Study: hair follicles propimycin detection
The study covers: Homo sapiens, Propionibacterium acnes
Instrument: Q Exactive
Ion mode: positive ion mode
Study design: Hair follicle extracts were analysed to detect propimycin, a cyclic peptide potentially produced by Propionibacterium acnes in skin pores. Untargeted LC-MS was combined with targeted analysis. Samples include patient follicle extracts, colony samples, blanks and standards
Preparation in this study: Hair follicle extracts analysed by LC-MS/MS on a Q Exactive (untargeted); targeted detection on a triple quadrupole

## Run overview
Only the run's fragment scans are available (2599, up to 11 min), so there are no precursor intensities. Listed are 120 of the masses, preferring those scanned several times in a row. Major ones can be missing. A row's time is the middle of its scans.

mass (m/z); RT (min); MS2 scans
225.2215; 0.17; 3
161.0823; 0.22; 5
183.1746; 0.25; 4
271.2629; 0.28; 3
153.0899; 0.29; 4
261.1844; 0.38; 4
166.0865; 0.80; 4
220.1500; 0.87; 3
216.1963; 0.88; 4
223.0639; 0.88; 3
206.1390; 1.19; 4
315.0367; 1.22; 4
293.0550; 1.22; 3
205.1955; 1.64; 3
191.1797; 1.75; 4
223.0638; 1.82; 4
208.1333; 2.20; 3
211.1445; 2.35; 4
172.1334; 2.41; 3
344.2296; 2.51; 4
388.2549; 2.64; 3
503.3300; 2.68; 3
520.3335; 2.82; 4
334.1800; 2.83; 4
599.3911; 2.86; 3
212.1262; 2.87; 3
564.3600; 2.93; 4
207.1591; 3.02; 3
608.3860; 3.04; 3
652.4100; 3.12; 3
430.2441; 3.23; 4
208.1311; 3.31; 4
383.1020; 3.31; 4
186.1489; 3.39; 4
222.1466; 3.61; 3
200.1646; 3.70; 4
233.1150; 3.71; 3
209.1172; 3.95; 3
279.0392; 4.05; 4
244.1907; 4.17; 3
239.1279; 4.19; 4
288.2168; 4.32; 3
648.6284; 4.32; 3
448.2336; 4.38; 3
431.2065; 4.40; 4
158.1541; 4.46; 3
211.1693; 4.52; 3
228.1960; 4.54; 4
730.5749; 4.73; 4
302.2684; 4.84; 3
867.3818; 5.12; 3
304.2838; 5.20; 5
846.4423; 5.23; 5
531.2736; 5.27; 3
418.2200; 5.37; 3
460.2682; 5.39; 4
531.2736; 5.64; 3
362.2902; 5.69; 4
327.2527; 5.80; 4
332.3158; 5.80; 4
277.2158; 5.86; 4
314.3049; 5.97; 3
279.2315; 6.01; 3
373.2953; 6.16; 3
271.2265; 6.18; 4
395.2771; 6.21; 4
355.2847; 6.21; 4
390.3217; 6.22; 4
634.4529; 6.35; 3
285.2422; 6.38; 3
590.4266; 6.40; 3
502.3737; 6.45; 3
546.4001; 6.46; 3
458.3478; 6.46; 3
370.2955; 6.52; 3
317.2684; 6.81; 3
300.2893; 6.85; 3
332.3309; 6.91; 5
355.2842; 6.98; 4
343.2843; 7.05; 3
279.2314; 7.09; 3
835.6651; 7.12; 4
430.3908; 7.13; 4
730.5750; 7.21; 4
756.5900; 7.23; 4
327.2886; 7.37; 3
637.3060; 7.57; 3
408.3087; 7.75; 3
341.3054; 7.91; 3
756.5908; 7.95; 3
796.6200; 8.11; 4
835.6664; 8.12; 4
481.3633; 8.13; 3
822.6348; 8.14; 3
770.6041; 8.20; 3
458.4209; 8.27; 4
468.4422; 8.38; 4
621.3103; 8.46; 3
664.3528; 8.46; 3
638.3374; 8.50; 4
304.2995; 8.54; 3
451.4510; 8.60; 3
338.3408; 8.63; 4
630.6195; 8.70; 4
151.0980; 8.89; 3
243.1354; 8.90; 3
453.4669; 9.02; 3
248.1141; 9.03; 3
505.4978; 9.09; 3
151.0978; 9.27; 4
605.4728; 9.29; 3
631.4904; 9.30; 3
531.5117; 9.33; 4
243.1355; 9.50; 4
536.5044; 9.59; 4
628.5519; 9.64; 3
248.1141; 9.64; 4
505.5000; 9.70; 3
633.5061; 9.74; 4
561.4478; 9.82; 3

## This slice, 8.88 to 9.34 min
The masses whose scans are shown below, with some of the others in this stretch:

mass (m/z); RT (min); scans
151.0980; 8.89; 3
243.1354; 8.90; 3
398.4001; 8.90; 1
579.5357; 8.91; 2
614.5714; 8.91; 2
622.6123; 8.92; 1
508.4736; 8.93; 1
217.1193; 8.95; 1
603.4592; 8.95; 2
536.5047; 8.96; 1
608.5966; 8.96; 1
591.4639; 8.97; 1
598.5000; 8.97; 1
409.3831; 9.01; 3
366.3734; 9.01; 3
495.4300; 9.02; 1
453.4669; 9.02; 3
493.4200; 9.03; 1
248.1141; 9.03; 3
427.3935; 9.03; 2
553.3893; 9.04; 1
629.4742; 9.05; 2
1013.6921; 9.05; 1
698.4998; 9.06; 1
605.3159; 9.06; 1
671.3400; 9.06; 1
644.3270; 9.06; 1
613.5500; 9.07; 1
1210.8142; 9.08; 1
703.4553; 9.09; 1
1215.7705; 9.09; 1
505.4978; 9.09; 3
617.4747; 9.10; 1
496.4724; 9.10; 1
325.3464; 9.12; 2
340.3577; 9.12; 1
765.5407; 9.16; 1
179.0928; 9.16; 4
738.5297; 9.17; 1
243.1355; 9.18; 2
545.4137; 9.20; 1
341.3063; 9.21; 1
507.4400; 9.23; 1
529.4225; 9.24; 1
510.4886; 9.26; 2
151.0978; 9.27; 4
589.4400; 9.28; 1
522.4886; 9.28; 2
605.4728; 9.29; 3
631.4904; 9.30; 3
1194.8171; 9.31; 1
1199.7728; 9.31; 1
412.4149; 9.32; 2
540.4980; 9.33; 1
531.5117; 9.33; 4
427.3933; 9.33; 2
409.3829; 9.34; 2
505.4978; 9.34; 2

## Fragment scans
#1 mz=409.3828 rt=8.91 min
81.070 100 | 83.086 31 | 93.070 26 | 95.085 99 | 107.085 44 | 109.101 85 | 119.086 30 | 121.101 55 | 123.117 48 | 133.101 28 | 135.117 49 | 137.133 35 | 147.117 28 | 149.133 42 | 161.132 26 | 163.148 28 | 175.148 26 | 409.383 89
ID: Composition C30H49+; not identified further.
Peak assignments: 81.070 C6H9+ | 83.086 C6H11+ | 93.070 C7H9+ | 95.085 C7H11+ | 107.085 C8H11+ | 109.101 C8H13+ | 119.086 C9H11+ | 133.101 C10H13+ | 137.133 C10H17+ | 147.117 C11H15+ | 149.133 C11H17+ | 161.132 C12H17+ | 163.148 C12H19+ | 175.148 C13H19+ | 409.383 C30H49+ precursor

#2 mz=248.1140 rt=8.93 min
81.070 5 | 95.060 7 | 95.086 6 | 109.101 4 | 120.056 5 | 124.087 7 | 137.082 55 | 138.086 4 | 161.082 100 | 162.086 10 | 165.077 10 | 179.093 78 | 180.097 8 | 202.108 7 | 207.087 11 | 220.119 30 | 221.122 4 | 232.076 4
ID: Tentative composition C11H14N5O2+.
Peak assignments: 81.070 C6H9+ loss of C5H5N5O2 | 95.060 C5H7N2+ loss of C6H7N3O2 | 95.086 C7H11+ loss of C4H3N5O2 | 120.056 C6H6N3+ loss of C5H8N2O2 | 124.087 C6H10N3+ loss of C5H4N2O2 | 137.082 C6H9N4+ loss of C5H5NO2 | 161.082 C8H9N4+ loss of C3H5NO2 | 165.077 C7H9N4O+ loss of C4H5NO | 179.093 C8H11N4O+ loss of C3H3NO | 202.108 C10H12N5+ loss of CH2O2 | 207.087 C9H11N4O2+ loss of C2H3N | 220.119 C10H14N5O+ loss of CO

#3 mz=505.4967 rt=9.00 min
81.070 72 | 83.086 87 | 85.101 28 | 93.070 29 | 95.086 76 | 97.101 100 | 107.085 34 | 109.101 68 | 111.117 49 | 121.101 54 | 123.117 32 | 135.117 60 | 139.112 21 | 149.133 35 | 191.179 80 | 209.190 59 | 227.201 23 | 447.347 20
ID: C34H65O2+; most likely C34H64O2 as [M+H]+. No structure assigned. Class: Fatty Acyls.
Peak assignments: 81.070 C6H9+ | 83.086 C6H11+ | 85.101 C6H13+ | 93.070 C7H9+ | 95.086 C7H11+ | 97.101 C7H13+ | 107.085 C8H11+ | 109.101 C8H13+ | 111.117 C8H15+ | 139.112 C9H15O+ | 149.133 C11H17+ | 191.179 C14H23+ | 209.190 C14H25O+ | 227.201 C14H27O2+

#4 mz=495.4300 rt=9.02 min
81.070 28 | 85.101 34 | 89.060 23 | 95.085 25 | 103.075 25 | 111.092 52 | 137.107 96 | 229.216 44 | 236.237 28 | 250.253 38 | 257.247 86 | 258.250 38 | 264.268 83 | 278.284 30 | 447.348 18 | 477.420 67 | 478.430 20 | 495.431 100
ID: Tentative composition C33H55N2O+.
Peak assignments: 81.070 C6H9+ | 85.101 C6H13+ | 95.085 C7H11+ | 111.092 C6H11N2+ | 137.107 C8H13N2+ | 236.237 C16H30N+ | 250.253 C17H32N+ | 264.268 C18H34N+ | 278.284 C19H36N+ | 477.420 C33H53N2+ loss of H2O | 478.430 C33H54N2+• | 495.431 C33H55N2O+ precursor

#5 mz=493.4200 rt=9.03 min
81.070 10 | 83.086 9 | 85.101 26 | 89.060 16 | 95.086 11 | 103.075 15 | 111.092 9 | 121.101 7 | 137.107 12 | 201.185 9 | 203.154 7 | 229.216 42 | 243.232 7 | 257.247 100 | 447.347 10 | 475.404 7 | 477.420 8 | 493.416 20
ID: Fragments with one fitting formula: 137.107 C8H13N2+, 111.092 C6H11N2+, 95.086 C7H11+, 89.060 C4H9O2+, 85.101 C6H13+, 83.086 C6H11+, 81.070 C6H9+. Often a marker: 89.060 (polyethylene glycol unit); isomers are possible. No confident formula. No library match.

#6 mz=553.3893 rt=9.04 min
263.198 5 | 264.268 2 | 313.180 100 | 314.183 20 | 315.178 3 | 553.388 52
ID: C30H58NaO5S+; most likely C30H58O5S as [M+Na]+. No structure assigned.
Peak assignments: 263.198 C15H28NaO2+ | 313.180 C15H30NaO3S+ | 553.388 C30H58NaO5S+ precursor
Possible structures for C30H58O5S [M+Na]+ (probability): 0.37 Didodecyl 3,3'-sulphinylbispropionate, CCCCCCCCCCCCOC(=O)CC[S+]([O-])CCC(=O)OCCCCCCCCCCCC | 0.63 other

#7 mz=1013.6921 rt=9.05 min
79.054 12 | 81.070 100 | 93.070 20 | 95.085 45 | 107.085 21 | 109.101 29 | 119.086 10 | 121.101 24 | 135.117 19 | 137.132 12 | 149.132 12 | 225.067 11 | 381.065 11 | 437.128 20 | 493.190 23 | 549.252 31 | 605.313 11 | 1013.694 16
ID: Fragments with one fitting formula: 149.132 C11H17+, 137.132 C10H17+, 119.086 C9H11+, 109.101 C8H13+, 107.085 C8H11+, 95.085 C7H11+, 93.070 C7H9+, 81.070 C6H9+, 79.054 C6H7+. No confident formula. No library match.

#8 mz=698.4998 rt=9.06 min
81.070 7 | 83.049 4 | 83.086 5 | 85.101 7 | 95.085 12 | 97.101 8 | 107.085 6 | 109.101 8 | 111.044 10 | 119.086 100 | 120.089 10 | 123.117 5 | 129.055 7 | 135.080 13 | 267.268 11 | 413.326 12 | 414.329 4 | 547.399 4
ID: [M+NH4]+ of C42H64O7; a weak lead is CCCCCCCCCCCCCCCCCC(=O)OCC(O)C1OC(c2ccc(C)c(C)c2)OC2COC(c3ccc(C)c(C)c3)OC21 or something close to it.
Peak assignments: 81.070 C6H9+ | 83.049 C5H7O+ | 83.086 C6H11+ | 85.101 C6H13+ | 95.085 C7H11+ | 97.101 C7H13+ | 107.085 C8H11+ | 109.101 C8H13+ | 111.044 C6H7O2+ | 119.086 C9H11+ | 129.055 C6H9O3+ | 135.080 C9H11O+ | 267.268 C18H35O+ | 413.326 C24H45O5+

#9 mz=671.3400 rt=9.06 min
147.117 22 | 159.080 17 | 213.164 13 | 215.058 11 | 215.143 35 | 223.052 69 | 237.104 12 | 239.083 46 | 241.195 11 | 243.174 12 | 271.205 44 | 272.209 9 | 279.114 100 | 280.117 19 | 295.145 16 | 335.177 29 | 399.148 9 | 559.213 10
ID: Fragments with one fitting formula: 147.117 C11H15+. No confident formula. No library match.

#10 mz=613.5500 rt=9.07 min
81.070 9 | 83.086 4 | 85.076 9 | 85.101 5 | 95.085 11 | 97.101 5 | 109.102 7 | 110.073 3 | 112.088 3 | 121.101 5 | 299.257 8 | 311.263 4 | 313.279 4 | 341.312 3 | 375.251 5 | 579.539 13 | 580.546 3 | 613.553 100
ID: Fragments with one fitting formula: 97.101 C7H13+, 95.085 C7H11+, 85.101 C6H13+, 85.076 C4H9N2+, 83.086 C6H11+, 81.070 C6H9+. No confident formula. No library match.

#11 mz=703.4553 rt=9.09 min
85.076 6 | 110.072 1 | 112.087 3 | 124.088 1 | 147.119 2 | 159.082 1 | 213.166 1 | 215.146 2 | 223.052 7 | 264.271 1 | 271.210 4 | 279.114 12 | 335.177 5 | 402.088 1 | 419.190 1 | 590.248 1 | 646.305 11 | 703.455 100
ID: Appears at about the same time as scan 8, and the two masses fit one molecule, C42H64O7, as [M+NH4]+ there and [M+Na]+ here. That would make the ion C42H64NaO7+.

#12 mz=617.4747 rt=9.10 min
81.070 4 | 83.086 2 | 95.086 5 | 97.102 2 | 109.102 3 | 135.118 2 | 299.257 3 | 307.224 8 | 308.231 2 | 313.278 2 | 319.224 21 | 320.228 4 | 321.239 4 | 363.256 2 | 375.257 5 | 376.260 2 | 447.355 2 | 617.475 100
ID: Tentative composition C36H66NaO6+.
Peak assignments: 81.070 C6H9+ | 83.086 C6H11+ | 95.086 C7H11+ | 97.102 C7H13+ | 299.257 C18H35O3+ | 307.224 C17H32NaO3+ | 319.224 C18H32NaO3+ | 321.239 C18H34NaO3+ | 617.475 C36H66NaO6+ precursor

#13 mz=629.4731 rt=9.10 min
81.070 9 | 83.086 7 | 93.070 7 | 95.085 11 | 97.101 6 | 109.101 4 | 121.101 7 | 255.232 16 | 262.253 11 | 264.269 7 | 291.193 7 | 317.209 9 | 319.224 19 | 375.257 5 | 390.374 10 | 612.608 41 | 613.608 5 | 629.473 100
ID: Composition C37H66NaO6+; not identified further. Class: Glycerolipids.
Peak assignments: 81.070 C6H9+ | 83.086 C6H11+ | 93.070 C7H9+ | 95.085 C7H11+ | 97.101 C7H13+ | 109.101 C8H13+ | 255.232 C16H31O2+ | 291.193 C16H28NaO3+ | 317.209 C18H30NaO3+ | 319.224 C18H32NaO3+ | 629.473 C37H66NaO6+ precursor

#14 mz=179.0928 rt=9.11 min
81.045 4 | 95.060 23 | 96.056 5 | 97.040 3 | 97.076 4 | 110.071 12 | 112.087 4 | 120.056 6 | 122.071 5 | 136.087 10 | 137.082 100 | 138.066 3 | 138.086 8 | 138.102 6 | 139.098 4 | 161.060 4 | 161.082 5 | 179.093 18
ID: C8H11N4O+; most likely C8H10N4O as [M+H]+. No structure assigned.
Peak assignments: 81.045 C4H5N2+ loss of C4H6N2O | 95.060 C5H7N2+ loss of C3H4N2O | 96.056 C4H6N3+ loss of C4H5NO | 110.071 C5H8N3+ loss of C3H3NO | 112.087 C5H10N3+ loss of C3HNO | 120.056 C6H6N3+ loss of C2H5NO | 122.071 C6H8N3+ loss of C2H3NO | 136.087 C7H10N3+ loss of HNCO | 137.082 C6H9N4+ loss of C2H2O | 161.082 C8H9N4+ loss of H2O | 179.093 C8H11N4O+ precursor

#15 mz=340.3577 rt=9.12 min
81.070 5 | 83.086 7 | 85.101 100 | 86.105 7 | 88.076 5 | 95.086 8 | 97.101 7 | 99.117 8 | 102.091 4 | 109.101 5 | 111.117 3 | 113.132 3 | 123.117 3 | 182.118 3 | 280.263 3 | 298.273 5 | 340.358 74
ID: Tentative composition C22H46NO+.
Peak assignments: 81.070 C6H9+ | 83.086 C6H11+ | 85.101 C6H13+ | 88.076 C4H10NO+ | 95.086 C7H11+ | 97.101 C7H13+ | 99.117 C7H15+ | 109.101 C8H13+ | 340.358 C22H46NO+ precursor

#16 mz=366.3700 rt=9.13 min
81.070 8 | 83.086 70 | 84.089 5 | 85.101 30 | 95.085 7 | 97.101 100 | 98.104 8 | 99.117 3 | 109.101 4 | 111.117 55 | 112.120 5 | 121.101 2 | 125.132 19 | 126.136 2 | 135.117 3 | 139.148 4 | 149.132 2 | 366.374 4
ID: Tentative composition C24H48NO+.
Peak assignments: 81.070 C6H9+ | 83.086 C6H11+ | 85.101 C6H13+ | 95.085 C7H11+ | 97.101 C7H13+ | 111.117 C8H15+ | 125.132 C9H17+ | 139.148 C10H19+ | 366.374 C24H48NO+ precursor

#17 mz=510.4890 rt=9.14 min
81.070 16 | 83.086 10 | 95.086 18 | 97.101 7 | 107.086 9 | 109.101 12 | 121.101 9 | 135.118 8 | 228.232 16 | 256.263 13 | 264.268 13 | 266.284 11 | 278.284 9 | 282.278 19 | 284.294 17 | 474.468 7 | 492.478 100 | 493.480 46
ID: C32H64NO3+; most likely C32H63NO3 as [M+H]+. No structure assigned. Class: Sphingolipids.
Peak assignments: 81.070 C6H9+ | 83.086 C6H11+ | 95.086 C7H11+ | 97.101 C7H13+ | 107.086 C8H11+ | 109.101 C8H13+ | 228.232 C14H30NO+ | 256.263 C16H34NO+ | 264.268 C18H34N+ | 266.284 C18H36N+ | 278.284 C19H36N+ | 282.278 C18H36NO+ | 284.294 C18H38NO+ | 474.468 C32H60NO+ loss of 2 H2O | 492.478 C32H62NO2+ loss of H2O

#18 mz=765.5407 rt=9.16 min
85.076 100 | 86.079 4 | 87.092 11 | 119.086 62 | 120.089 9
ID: Fragments with one fitting formula: 119.086 C9H11+, 87.092 C4H11N2+, 85.076 C4H9N2+. No confident formula. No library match.

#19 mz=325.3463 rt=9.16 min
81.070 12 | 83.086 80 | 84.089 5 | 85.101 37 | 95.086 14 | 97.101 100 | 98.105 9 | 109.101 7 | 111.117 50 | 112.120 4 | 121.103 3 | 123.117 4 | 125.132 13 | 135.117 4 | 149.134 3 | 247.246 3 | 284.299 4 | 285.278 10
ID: Tentatively the lipid FOH 22:1 (C22H44O, [M+H]+).
Peak assignments: 81.070 C6H9+ | 83.086 C6H11+ | 85.101 C6H13+ | 95.086 C7H11+ | 97.101 C7H13+ | 109.101 C8H13+ | 111.117 C8H15+ | 125.132 C9H17+

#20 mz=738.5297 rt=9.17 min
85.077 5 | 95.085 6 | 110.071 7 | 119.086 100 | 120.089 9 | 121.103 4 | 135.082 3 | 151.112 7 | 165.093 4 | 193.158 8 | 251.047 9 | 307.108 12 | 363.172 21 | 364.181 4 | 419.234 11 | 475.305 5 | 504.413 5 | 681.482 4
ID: Fragments with one fitting formula: 119.086 C9H11+, 95.085 C7H11+, 85.077 C4H9N2+. No confident formula. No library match.

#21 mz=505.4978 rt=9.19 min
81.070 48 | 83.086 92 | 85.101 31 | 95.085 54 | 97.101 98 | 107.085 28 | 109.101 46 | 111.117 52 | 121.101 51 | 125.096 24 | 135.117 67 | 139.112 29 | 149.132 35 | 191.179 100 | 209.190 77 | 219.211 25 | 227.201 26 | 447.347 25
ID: C34H65O2+; most likely C34H64O2 as [M+H]+. No structure assigned. Class: Fatty Acyls.
Peak assignments: 81.070 C6H9+ | 83.086 C6H11+ | 85.101 C6H13+ | 95.085 C7H11+ | 97.101 C7H13+ | 107.085 C8H11+ | 109.101 C8H13+ | 111.117 C8H15+ | 125.096 C8H13O+ | 139.112 C9H15O+ | 149.132 C11H17+ | 191.179 C14H23+ | 209.190 C14H25O+ | 219.211 C16H27+ | 227.201 C14H27O2+

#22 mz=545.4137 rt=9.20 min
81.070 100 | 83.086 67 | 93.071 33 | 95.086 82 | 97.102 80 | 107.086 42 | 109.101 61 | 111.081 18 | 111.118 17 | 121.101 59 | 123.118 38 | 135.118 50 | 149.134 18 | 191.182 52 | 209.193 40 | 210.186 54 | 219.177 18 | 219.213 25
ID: Fragments with one fitting formula: 111.081 C7H11O+, 109.101 C8H13+, 107.086 C8H11+, 97.102 C7H13+, 95.086 C7H11+, 93.071 C7H9+, 83.086 C6H11+, 81.070 C6H9+. No confident formula. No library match.

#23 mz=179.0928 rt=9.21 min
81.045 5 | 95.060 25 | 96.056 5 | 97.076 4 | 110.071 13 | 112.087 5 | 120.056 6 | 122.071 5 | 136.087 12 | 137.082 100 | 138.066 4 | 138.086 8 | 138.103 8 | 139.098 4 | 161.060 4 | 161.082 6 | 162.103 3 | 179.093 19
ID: C8H11N4O+; most likely C8H10N4O as [M+H]+. No structure assigned.
Peak assignments: 81.045 C4H5N2+ loss of C4H6N2O | 95.060 C5H7N2+ loss of C3H4N2O | 96.056 C4H6N3+ loss of C4H5NO | 97.076 C5H9N2+ loss of C3H2N2O | 110.071 C5H8N3+ loss of C3H3NO | 112.087 C5H10N3+ loss of C3HNO | 120.056 C6H6N3+ loss of C2H5NO | 122.071 C6H8N3+ loss of C2H3NO | 136.087 C7H10N3+ loss of HNCO | 137.082 C6H9N4+ loss of C2H2O | 161.082 C8H9N4+ loss of H2O | 179.093 C8H11N4O+ precursor

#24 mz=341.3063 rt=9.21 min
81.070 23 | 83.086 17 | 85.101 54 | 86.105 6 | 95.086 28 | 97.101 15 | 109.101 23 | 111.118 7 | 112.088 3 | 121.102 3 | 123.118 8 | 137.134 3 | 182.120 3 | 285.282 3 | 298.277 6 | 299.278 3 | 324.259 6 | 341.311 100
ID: Fragments with one fitting formula: 109.101 C8H13+, 97.101 C7H13+, 95.086 C7H11+, 85.101 C6H13+, 83.086 C6H11+, 81.070 C6H9+. Tentative formulas, best first: C21H41O3+ 0.47. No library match.

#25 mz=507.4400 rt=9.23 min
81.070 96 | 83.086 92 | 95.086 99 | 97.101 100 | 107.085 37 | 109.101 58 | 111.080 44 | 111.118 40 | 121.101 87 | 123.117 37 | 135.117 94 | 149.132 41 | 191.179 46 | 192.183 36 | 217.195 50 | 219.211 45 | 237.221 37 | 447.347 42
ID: C32H59O4+; most likely C32H60O5 as [M+H-H2O]+. No structure assigned. Class: Glycerolipids.
Peak assignments: 81.070 C6H9+ | 83.086 C6H11+ | 95.086 C7H11+ | 97.101 C7H13+ | 107.085 C8H11+ | 109.101 C8H13+ | 111.080 C7H11O+ | 149.132 C11H17+ | 191.179 C14H23+ | 217.195 C16H25+ | 219.211 C16H27+ | 237.221 C16H29O+

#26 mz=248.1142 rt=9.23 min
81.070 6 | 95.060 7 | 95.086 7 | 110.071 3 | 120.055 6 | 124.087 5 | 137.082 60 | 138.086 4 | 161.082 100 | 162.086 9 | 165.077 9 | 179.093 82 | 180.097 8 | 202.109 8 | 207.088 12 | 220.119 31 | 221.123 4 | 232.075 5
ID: Tentative composition C11H14N5O2+.
Peak assignments: 81.070 C6H9+ loss of C5H5N5O2 | 95.060 C5H7N2+ loss of C6H7N3O2 | 95.086 C7H11+ loss of C4H3N5O2 | 120.055 C6H6N3+ loss of C5H8N2O2 | 124.087 C6H10N3+ loss of C5H4N2O2 | 137.082 C6H9N4+ loss of C5H5NO2 | 161.082 C8H9N4+ loss of C3H5NO2 | 165.077 C7H9N4O+ loss of C4H5NO | 179.093 C8H11N4O+ loss of C3H3NO | 202.109 C10H12N5+ loss of CH2O2 | 207.088 C9H11N4O2+ loss of C2H3N | 220.119 C10H14N5O+ loss of CO

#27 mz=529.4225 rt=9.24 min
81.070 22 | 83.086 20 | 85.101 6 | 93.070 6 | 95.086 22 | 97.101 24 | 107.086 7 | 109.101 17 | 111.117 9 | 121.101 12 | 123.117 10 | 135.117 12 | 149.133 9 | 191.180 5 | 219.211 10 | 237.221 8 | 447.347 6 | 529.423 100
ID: Tentative composition C32H58NaO4+.
Peak assignments: 81.070 C6H9+ | 83.086 C6H11+ | 85.101 C6H13+ | 93.070 C7H9+ | 95.086 C7H11+ | 97.101 C7H13+ | 107.086 C8H11+ | 109.101 C8H13+ | 111.117 C8H15+ | 149.133 C11H17+ | 191.180 C14H23+ | 219.211 C16H27+ | 237.221 C16H29O+ | 529.423 C32H58NaO4+ precursor

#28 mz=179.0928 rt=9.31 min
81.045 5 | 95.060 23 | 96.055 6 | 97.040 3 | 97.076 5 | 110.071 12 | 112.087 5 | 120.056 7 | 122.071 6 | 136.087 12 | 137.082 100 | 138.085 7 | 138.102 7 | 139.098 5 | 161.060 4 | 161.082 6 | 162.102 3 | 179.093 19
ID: C8H11N4O+; most likely C8H10N4O as [M+H]+. No structure assigned.
Peak assignments: 81.045 C4H5N2+ loss of C4H6N2O | 95.060 C5H7N2+ loss of C3H4N2O | 96.055 C4H6N3+ loss of C4H5NO | 97.076 C5H9N2+ loss of C3H2N2O | 110.071 C5H8N3+ loss of C3H3NO | 112.087 C5H10N3+ loss of C3HNO | 120.056 C6H6N3+ loss of C2H5NO | 122.071 C6H8N3+ loss of C2H3NO | 136.087 C7H10N3+ loss of HNCO | 137.082 C6H9N4+ loss of C2H2O | 161.082 C8H9N4+ loss of H2O | 179.093 C8H11N4O+ precursor

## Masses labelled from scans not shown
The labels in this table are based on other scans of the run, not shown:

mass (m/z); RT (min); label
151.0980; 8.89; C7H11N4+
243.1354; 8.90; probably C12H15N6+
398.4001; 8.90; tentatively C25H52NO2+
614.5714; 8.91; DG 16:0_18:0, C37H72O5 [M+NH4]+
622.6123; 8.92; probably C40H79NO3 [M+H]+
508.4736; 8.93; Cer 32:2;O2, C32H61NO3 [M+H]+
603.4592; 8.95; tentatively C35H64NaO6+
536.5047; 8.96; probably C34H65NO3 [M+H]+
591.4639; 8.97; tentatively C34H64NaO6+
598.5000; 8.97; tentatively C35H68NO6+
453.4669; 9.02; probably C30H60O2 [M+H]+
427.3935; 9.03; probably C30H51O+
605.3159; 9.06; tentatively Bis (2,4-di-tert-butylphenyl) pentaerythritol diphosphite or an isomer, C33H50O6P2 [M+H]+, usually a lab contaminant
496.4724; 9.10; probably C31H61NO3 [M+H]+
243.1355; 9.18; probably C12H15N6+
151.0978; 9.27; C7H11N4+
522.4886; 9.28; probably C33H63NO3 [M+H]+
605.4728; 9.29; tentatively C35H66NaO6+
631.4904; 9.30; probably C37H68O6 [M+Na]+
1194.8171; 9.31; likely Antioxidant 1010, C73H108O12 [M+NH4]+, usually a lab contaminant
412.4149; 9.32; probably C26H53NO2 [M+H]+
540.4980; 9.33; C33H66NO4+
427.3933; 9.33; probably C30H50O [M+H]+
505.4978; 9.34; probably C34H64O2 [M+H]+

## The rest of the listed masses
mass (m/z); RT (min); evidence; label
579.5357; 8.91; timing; probably [M+H-H2O]+ of the molecule that gives 614.5714 (DG 16:0_18:0)
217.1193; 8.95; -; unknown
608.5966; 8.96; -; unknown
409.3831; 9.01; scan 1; C30H49+
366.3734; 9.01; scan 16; tentatively C24H48NO+
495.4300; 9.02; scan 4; tentatively C33H55N2O+
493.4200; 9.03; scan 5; unknown
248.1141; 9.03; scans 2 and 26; tentatively C11H14N5O2+
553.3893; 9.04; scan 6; probably C30H58O5S [M+Na]+
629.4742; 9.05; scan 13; C37H66NaO6+
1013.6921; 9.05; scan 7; unknown
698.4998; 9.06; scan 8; tentatively CCCCCCCCCCCCCCCCCC(=O)OCC(O)C1OC(c2ccc(C)c(C)c2)OC2COC(c3ccc(C)c(C)c3)OC21 or an isomer, C42H64O7 [M+NH4]+
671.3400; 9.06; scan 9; unknown
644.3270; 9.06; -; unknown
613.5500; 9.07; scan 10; unknown
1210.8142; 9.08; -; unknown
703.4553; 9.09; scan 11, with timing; probably [M+Na]+ of the molecule that gives 698.4998 (C42H64O7)
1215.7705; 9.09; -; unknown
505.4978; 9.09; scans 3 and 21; probably C34H64O2 [M+H]+
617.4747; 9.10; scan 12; tentatively C36H66NaO6+
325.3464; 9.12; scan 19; tentatively FOH 22:1, C22H44O [M+H]+
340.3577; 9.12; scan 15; tentatively C22H46NO+
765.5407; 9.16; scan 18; unknown
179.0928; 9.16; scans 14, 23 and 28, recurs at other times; probably C8H10N4O [M+H]+ (perhaps background, or a peak's tail)
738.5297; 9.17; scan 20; unknown
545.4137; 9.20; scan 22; unknown
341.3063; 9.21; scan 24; unknown
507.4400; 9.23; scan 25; probably C32H60O5 [M+H-H2O]+
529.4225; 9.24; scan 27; tentatively C32H58NaO4+
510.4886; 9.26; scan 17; probably C32H63NO3 [M+H]+
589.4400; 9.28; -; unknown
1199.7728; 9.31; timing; probably [M+Na]+ of the molecule that gives 1194.8171 (likely Antioxidant 1010), usually a lab contaminant
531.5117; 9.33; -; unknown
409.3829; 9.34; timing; probably [M+H-H2O]+ of the molecule that gives 427.3933 (C30H50O)

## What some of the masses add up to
- At 8.91 min, 2 masses probably come from one molecule, DG 16:0_18:0 (C37H72O5): 614.5714 [M+NH4]+ and 579.5357 [M+H-H2O]+.
- At 9.06 min, 2 masses probably come from one molecule, tentatively CCCCCCCCCCCCCCCCCC(=O)OCC(O)C1OC(c2ccc(C)c(C)c2)OC2COC(c3ccc(C)c(C)c3)OC21 or an isomer (C42H64O7): 698.4998 [M+NH4]+ and 703.4553 [M+Na]+.
- At 9.31 min, 2 masses probably come from one molecule, likely Antioxidant 1010 (C73H108O12), usually a lab contaminant: 1194.8171 [M+NH4]+ and 1199.7728 [M+Na]+.
- At 9.33 min, 2 masses probably come from one molecule, C30H50O: 427.3933 [M+H]+ and 409.3829 [M+H-H2O]+.